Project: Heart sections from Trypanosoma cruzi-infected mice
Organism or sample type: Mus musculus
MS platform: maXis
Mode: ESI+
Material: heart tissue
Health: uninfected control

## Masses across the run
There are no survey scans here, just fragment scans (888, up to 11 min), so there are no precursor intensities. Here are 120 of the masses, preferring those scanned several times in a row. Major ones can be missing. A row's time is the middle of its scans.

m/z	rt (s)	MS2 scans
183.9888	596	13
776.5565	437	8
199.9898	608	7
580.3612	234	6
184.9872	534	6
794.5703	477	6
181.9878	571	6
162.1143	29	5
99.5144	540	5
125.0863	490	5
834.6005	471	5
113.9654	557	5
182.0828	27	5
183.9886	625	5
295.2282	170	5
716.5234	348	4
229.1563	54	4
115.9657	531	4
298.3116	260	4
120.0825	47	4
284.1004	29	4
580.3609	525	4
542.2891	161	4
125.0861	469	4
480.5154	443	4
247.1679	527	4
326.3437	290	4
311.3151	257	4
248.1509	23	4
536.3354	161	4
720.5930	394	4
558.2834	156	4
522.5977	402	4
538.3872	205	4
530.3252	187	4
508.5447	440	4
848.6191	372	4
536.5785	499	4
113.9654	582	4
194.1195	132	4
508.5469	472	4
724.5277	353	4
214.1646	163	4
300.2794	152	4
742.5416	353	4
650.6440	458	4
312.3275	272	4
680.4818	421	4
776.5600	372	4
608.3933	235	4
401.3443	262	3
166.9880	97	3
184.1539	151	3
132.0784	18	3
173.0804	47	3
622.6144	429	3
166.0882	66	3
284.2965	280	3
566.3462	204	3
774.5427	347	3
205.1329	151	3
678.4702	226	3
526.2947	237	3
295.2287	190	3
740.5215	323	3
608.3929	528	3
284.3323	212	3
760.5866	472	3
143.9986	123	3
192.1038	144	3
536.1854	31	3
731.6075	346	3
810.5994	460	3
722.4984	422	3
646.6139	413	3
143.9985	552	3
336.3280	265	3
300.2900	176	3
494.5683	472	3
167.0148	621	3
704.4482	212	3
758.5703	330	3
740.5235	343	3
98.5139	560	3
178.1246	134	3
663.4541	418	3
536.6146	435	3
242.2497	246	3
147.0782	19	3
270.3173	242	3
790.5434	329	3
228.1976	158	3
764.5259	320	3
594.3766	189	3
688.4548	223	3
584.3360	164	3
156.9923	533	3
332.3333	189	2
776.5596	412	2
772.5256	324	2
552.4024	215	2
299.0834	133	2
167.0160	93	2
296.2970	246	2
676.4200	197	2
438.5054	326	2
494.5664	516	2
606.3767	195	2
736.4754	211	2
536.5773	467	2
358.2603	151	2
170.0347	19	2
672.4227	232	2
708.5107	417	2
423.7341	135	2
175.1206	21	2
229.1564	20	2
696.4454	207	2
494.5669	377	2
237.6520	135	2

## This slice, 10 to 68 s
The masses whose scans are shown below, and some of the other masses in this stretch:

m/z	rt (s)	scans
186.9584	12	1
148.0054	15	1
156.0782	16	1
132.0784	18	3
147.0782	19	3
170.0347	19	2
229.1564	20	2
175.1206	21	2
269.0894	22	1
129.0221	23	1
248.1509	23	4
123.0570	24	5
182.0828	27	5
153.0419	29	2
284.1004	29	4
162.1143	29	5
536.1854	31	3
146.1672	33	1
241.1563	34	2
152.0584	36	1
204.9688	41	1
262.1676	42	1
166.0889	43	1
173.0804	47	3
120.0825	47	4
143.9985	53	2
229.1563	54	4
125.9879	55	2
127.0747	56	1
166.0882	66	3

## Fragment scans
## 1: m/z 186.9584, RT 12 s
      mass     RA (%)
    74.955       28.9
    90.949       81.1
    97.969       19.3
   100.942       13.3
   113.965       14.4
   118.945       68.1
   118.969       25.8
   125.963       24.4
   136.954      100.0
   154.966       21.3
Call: Likely inorganic or metal-containing ion. Estimated probability 0.80.

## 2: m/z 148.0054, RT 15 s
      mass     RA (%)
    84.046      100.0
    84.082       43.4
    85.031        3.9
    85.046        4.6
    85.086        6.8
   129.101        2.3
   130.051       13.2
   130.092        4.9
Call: Likely Homocysteic acid, NC(CCS(=O)(=O)O)C(=O)O (C4H9NO5S, [M+H-2H2O]+). Estimated probability 0.88.
Possible structures for C4H9NO5S [M+H-2H2O]+ (probability): Homocysteic acid, NC(CCS(=O)(=O)O)C(=O)O, p=88%; none of these, p=12%
Assigned peaks: 84.046 C4H6NO+

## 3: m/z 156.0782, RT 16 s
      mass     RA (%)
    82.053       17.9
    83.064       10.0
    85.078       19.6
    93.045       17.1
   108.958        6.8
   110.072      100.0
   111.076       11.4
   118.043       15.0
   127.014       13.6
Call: Neutral losses: CH2O2 to 110.072. Tentative formulas, best first: C4H15NO3P+, score 0.26. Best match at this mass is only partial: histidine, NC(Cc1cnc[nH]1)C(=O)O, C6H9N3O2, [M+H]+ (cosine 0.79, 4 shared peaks).

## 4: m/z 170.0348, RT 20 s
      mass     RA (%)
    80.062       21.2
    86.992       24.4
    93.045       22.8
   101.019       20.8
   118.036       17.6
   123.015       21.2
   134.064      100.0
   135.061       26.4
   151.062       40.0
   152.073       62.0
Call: Formula: undetermined. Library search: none.

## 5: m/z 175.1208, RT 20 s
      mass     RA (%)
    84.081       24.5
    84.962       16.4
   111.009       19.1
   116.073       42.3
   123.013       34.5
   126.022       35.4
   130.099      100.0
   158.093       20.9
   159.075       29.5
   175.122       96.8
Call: Neutral losses: NH3 to 158.093, CH3NO to 130.099. Fragments with one fitting formula: 84.081 C5H10N+. Often a marker: 84.081 (lysine or pipecolate immonium); isomers are possible. Formula: undetermined. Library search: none.

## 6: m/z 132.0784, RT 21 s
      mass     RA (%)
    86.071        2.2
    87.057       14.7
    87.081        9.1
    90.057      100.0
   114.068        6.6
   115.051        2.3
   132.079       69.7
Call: Neutral losses: CH3NO to 87.057. Fragments with one fitting formula: 90.057 C3H8NO2+, 87.057 C3H7N2O+. Formula: undetermined. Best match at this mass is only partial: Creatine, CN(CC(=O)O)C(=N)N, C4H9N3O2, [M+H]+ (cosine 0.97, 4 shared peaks).

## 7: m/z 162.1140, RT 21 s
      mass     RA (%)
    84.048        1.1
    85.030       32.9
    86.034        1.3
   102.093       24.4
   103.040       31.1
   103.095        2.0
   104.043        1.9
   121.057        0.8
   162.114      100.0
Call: Tentative composition C7H16NO3+. A better scan would help confirm this. Estimated probability 0.89.
Assigned peaks: 162.114 C7H16NO3+ (precursor); 103.040 C4H7O3+; 85.030 C4H5O2+

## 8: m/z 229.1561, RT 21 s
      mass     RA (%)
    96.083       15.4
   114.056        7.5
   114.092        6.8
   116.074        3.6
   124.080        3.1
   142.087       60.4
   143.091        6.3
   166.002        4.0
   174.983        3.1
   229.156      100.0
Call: Tentative composition C11H21N2O3+. A better scan would help confirm this. Estimated probability 0.71.
Assigned peaks: 229.156 C11H21N2O3+ (precursor); 142.087 C7H12NO2+; 114.092 C6H12NO+; 114.056 C5H8NO2+

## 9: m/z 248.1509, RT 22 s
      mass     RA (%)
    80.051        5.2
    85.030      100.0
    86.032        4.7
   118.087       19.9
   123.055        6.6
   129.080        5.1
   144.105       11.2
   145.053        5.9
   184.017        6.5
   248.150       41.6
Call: Tentatively the lipid CAR 4:0;O (C11H21NO5, [M+H]+). A better scan would help confirm this. Estimated probability 0.61.
Assigned peaks: 248.150 C11H22NO5+ (precursor); 118.087 C5H12NO2+; 85.030 C4H5O2+

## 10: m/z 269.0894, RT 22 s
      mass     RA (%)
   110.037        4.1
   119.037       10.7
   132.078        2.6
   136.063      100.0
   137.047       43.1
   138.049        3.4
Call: Likely Inosine, O=c1nc[nH]c2c1ncn2C1OC(CO)C(O)C1O (C10H12N4O5, [M+H]+). Estimated probability 0.86. Likely class: Purine nucleosides.
Possible structures for C10H12N4O5 [M+H]+ (probability): Inosine, O=c1nc[nH]c2c1ncn2C1OC(CO)C(O)C1O, p=86%; none of these, p=14%

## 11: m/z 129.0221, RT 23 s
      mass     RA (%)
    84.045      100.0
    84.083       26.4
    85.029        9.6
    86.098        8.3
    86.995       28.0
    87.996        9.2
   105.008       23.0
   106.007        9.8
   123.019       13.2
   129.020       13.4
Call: Formula: undetermined. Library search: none.

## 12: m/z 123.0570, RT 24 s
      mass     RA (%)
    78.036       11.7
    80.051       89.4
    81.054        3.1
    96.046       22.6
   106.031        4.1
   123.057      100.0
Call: Neutral losses: HCN to 96.046, HNCO to 80.051, CH3NO to 78.036. Fragments with one fitting formula: 80.051 C5H6N+. Formula: undetermined. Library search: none.

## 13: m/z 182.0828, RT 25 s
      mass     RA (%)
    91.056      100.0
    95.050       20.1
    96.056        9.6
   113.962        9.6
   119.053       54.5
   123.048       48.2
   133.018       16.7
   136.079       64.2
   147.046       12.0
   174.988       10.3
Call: The ion is C9H12NO3+. A better scan would help confirm this. Some main peaks are unassigned, so the spectrum may be mixed.

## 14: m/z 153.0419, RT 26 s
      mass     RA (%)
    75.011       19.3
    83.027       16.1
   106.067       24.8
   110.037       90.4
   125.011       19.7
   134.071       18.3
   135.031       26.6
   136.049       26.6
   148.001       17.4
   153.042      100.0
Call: Tentative composition C5H5N4O2+.

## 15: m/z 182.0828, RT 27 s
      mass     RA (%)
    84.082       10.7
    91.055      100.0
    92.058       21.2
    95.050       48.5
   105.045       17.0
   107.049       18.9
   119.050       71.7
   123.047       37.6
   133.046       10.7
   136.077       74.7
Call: Likely Tyrosine, NC(Cc1ccc(O)cc1)C(=O)O (C9H11NO3, [M+H]+). Estimated probability 0.86. Likely class: Carboxylic acids and derivatives.
Possible structures for C9H11NO3 [M+H]+ (probability): Tyrosine, NC(Cc1ccc(O)cc1)C(=O)O, p=86%; none of these, p=14%
Assigned peaks: 136.077 C8H10NO+ tyrosine immonium; 119.050 C8H7O+; 107.049 C7H7O+ hydroxybenzyl; 95.050 C6H7O+ (piece *c1ccc(O)cc1); 91.055 C7H7+ benzyl/tropylium; 84.082 C5H10N+

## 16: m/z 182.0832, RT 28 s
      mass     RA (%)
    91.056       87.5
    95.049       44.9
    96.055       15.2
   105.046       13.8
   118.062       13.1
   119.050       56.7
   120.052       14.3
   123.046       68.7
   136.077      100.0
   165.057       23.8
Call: The ion is C9H12NO3+. A better scan would help confirm this.

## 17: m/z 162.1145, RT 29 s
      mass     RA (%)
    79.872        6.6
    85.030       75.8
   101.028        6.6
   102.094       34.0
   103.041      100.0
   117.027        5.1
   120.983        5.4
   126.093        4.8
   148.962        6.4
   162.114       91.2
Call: Tentative composition C7H16NO3+. A better scan would help confirm this.

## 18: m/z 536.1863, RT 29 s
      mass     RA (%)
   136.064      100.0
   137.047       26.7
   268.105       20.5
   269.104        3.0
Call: Tentative formulas, best first: C17H35N3O14P+, score 0.13. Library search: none.

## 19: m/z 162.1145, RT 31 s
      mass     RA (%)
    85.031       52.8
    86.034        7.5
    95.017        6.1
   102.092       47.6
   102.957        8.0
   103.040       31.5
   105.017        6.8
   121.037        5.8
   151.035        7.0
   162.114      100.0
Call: Tentative composition C7H16NO3+. A better scan would help confirm this.

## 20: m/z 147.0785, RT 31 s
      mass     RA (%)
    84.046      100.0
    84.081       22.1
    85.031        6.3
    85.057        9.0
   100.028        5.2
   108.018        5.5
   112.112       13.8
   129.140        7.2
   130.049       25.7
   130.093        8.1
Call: Fragments with one fitting formula: 84.081 C5H10N+. Often a marker: 84.081 (lysine or pipecolate immonium); isomers are possible. Formula: undetermined. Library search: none.

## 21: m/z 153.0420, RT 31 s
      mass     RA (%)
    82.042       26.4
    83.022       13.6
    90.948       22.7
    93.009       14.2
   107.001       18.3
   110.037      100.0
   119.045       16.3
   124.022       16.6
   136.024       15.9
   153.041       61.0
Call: The ion is C5H5N4O2+. A better scan would help confirm this. Some main peaks are unassigned, so the spectrum may be mixed.

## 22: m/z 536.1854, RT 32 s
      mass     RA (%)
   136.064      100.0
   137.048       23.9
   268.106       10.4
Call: Tentative formulas, best first: C17H35N3O14P+, score 0.16. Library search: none.

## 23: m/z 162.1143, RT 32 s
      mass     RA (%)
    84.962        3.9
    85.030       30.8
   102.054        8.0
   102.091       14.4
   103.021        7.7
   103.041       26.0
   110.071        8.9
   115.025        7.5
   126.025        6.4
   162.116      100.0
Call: Neutral losses: C3H9N to 103.041. Formula: undetermined. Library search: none.

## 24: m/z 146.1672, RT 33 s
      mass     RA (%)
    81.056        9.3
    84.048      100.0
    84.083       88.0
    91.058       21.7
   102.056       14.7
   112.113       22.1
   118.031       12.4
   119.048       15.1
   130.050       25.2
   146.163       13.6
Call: Formula: undetermined. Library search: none.

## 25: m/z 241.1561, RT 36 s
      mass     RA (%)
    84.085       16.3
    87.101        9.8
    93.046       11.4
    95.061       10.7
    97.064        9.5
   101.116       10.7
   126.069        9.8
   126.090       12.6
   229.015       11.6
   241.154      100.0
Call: Tentative composition C12H21N2O3+. A better scan would help confirm this.

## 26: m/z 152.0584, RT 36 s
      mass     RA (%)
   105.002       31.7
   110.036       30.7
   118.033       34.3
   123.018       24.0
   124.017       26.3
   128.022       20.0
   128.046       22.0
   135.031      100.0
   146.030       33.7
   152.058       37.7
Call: The ion is C5H6N5O+. A better scan would help confirm this. Some main peaks are unassigned, so the spectrum may be mixed.

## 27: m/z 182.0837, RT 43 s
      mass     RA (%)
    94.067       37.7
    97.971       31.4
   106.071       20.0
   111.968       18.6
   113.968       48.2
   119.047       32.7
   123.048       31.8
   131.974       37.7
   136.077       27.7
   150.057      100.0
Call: Neutral losses: CH4O to 150.057, CH2O2 to 136.077. Fragments with one fitting formula: 94.067 C6H8N+. Formula: undetermined. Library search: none.

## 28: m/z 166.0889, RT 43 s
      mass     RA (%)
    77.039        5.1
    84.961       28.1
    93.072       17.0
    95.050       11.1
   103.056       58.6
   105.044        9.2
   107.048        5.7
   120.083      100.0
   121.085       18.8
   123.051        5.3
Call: Neutral losses: CH2O2 to 120.083. Tentative formulas, best first: C6H16NO2S+, score 0.09. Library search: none.

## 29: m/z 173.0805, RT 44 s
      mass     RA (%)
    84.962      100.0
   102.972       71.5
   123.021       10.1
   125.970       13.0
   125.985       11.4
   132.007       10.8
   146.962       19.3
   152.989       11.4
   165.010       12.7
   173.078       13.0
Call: Tentative composition C8H13O4+. Some main peaks are unassigned, so the spectrum may be mixed.

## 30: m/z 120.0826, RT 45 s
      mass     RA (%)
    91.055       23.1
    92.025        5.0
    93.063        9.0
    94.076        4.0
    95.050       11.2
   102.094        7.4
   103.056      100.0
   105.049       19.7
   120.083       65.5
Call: Neutral losses: NH3 to 103.056. Fragments with one fitting formula: 91.055 C7H7+. Often a marker: 91.055 (benzyl or tropylium); isomers are possible. Formula: undetermined. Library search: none.

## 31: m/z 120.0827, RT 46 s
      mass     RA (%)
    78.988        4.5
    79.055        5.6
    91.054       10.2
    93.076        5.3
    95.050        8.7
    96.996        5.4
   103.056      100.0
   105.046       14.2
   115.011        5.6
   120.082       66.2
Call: Neutral losses: NH3 to 103.056. Fragments with one fitting formula: 79.055 C6H7+. Formula: undetermined. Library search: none.

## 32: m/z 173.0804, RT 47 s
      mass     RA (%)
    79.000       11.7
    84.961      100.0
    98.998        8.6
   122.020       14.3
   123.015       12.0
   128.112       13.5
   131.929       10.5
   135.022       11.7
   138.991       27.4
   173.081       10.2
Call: Tentative composition C8H13O4+. A better scan would help confirm this. Some main peaks are unassigned, so the spectrum may be mixed.

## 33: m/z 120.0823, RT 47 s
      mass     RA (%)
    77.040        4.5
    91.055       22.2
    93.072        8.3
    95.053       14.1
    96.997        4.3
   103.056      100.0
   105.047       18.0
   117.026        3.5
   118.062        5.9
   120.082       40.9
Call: The ion is C8H10N+. Estimated probability 1.00.
Assigned peaks: 120.082 C8H10N+ (precursor); 103.056 C8H7+; 91.055 C7H7+; 77.040 C6H5+

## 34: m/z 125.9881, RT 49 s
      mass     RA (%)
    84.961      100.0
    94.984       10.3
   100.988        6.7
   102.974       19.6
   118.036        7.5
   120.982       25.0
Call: Likely inorganic or metal-containing ion. A better scan would help confirm this. Estimated probability 0.52.

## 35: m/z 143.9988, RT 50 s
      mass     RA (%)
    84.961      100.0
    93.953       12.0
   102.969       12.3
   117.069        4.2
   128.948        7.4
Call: Likely inorganic or metal-containing ion. A better scan would help confirm this. Estimated probability 0.56.

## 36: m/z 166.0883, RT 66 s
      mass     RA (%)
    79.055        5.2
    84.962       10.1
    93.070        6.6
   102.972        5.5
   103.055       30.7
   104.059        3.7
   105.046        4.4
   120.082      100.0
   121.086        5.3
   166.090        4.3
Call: Phenylalanine, NC(Cc1ccccc1)C(=O)O; C9H11NO2, [M+H]+. No standard was run. Estimated probability 0.93. Likely class: Carboxylic acids and derivatives.
Possible structures for C9H11NO2 [M+H]+ (probability): Phenylalanine, NC(Cc1ccccc1)C(=O)O, p=93%; none of these, p=7%
Assigned peaks: 120.082 C8H10N+ phenylalanine immonium; 103.055 C8H7+; 93.070 C7H9+ (piece *Cc1ccccc1); 79.055 C6H7+ (piece *c1ccccc1)

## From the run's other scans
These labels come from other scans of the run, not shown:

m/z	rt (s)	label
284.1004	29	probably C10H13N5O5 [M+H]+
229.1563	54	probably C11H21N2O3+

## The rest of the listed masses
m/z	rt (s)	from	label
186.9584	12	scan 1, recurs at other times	probably an inorganic or metal-containing ion (perhaps background, or a peak's tail)
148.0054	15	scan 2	likely Homocysteic acid, C4H9NO5S [M+H-2H2O]+
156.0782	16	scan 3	not assigned
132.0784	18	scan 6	not assigned
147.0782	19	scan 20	not assigned
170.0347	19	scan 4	not assigned
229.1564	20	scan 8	tentatively C11H21N2O3+
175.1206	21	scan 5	not assigned
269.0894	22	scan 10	likely Inosine, C10H12N4O5 [M+H]+
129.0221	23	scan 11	not assigned
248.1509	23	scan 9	tentatively CAR 4:0;O, C11H21NO5 [M+H]+
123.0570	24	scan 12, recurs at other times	not assigned (perhaps background, or a peak's tail)
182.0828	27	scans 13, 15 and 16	likely Tyrosine, C9H11NO3 [M+H]+
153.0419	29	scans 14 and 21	tentatively C5H5N4O2+
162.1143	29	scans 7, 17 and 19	tentatively C7H16NO3+
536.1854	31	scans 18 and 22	not assigned
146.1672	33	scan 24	not assigned
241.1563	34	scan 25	tentatively C12H21N2O3+
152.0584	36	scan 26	probably C5H6N5O+ (the spectrum may be mixed)
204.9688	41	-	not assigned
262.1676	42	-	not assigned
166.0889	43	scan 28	not assigned
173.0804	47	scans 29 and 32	tentatively C8H13O4+ (the spectrum may be mixed)
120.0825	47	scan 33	C8H10N+
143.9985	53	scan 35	probably an inorganic or metal-containing ion
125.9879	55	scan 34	probably an inorganic or metal-containing ion
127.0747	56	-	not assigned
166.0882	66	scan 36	Phenylalanine, C9H11NO2 [M+H]+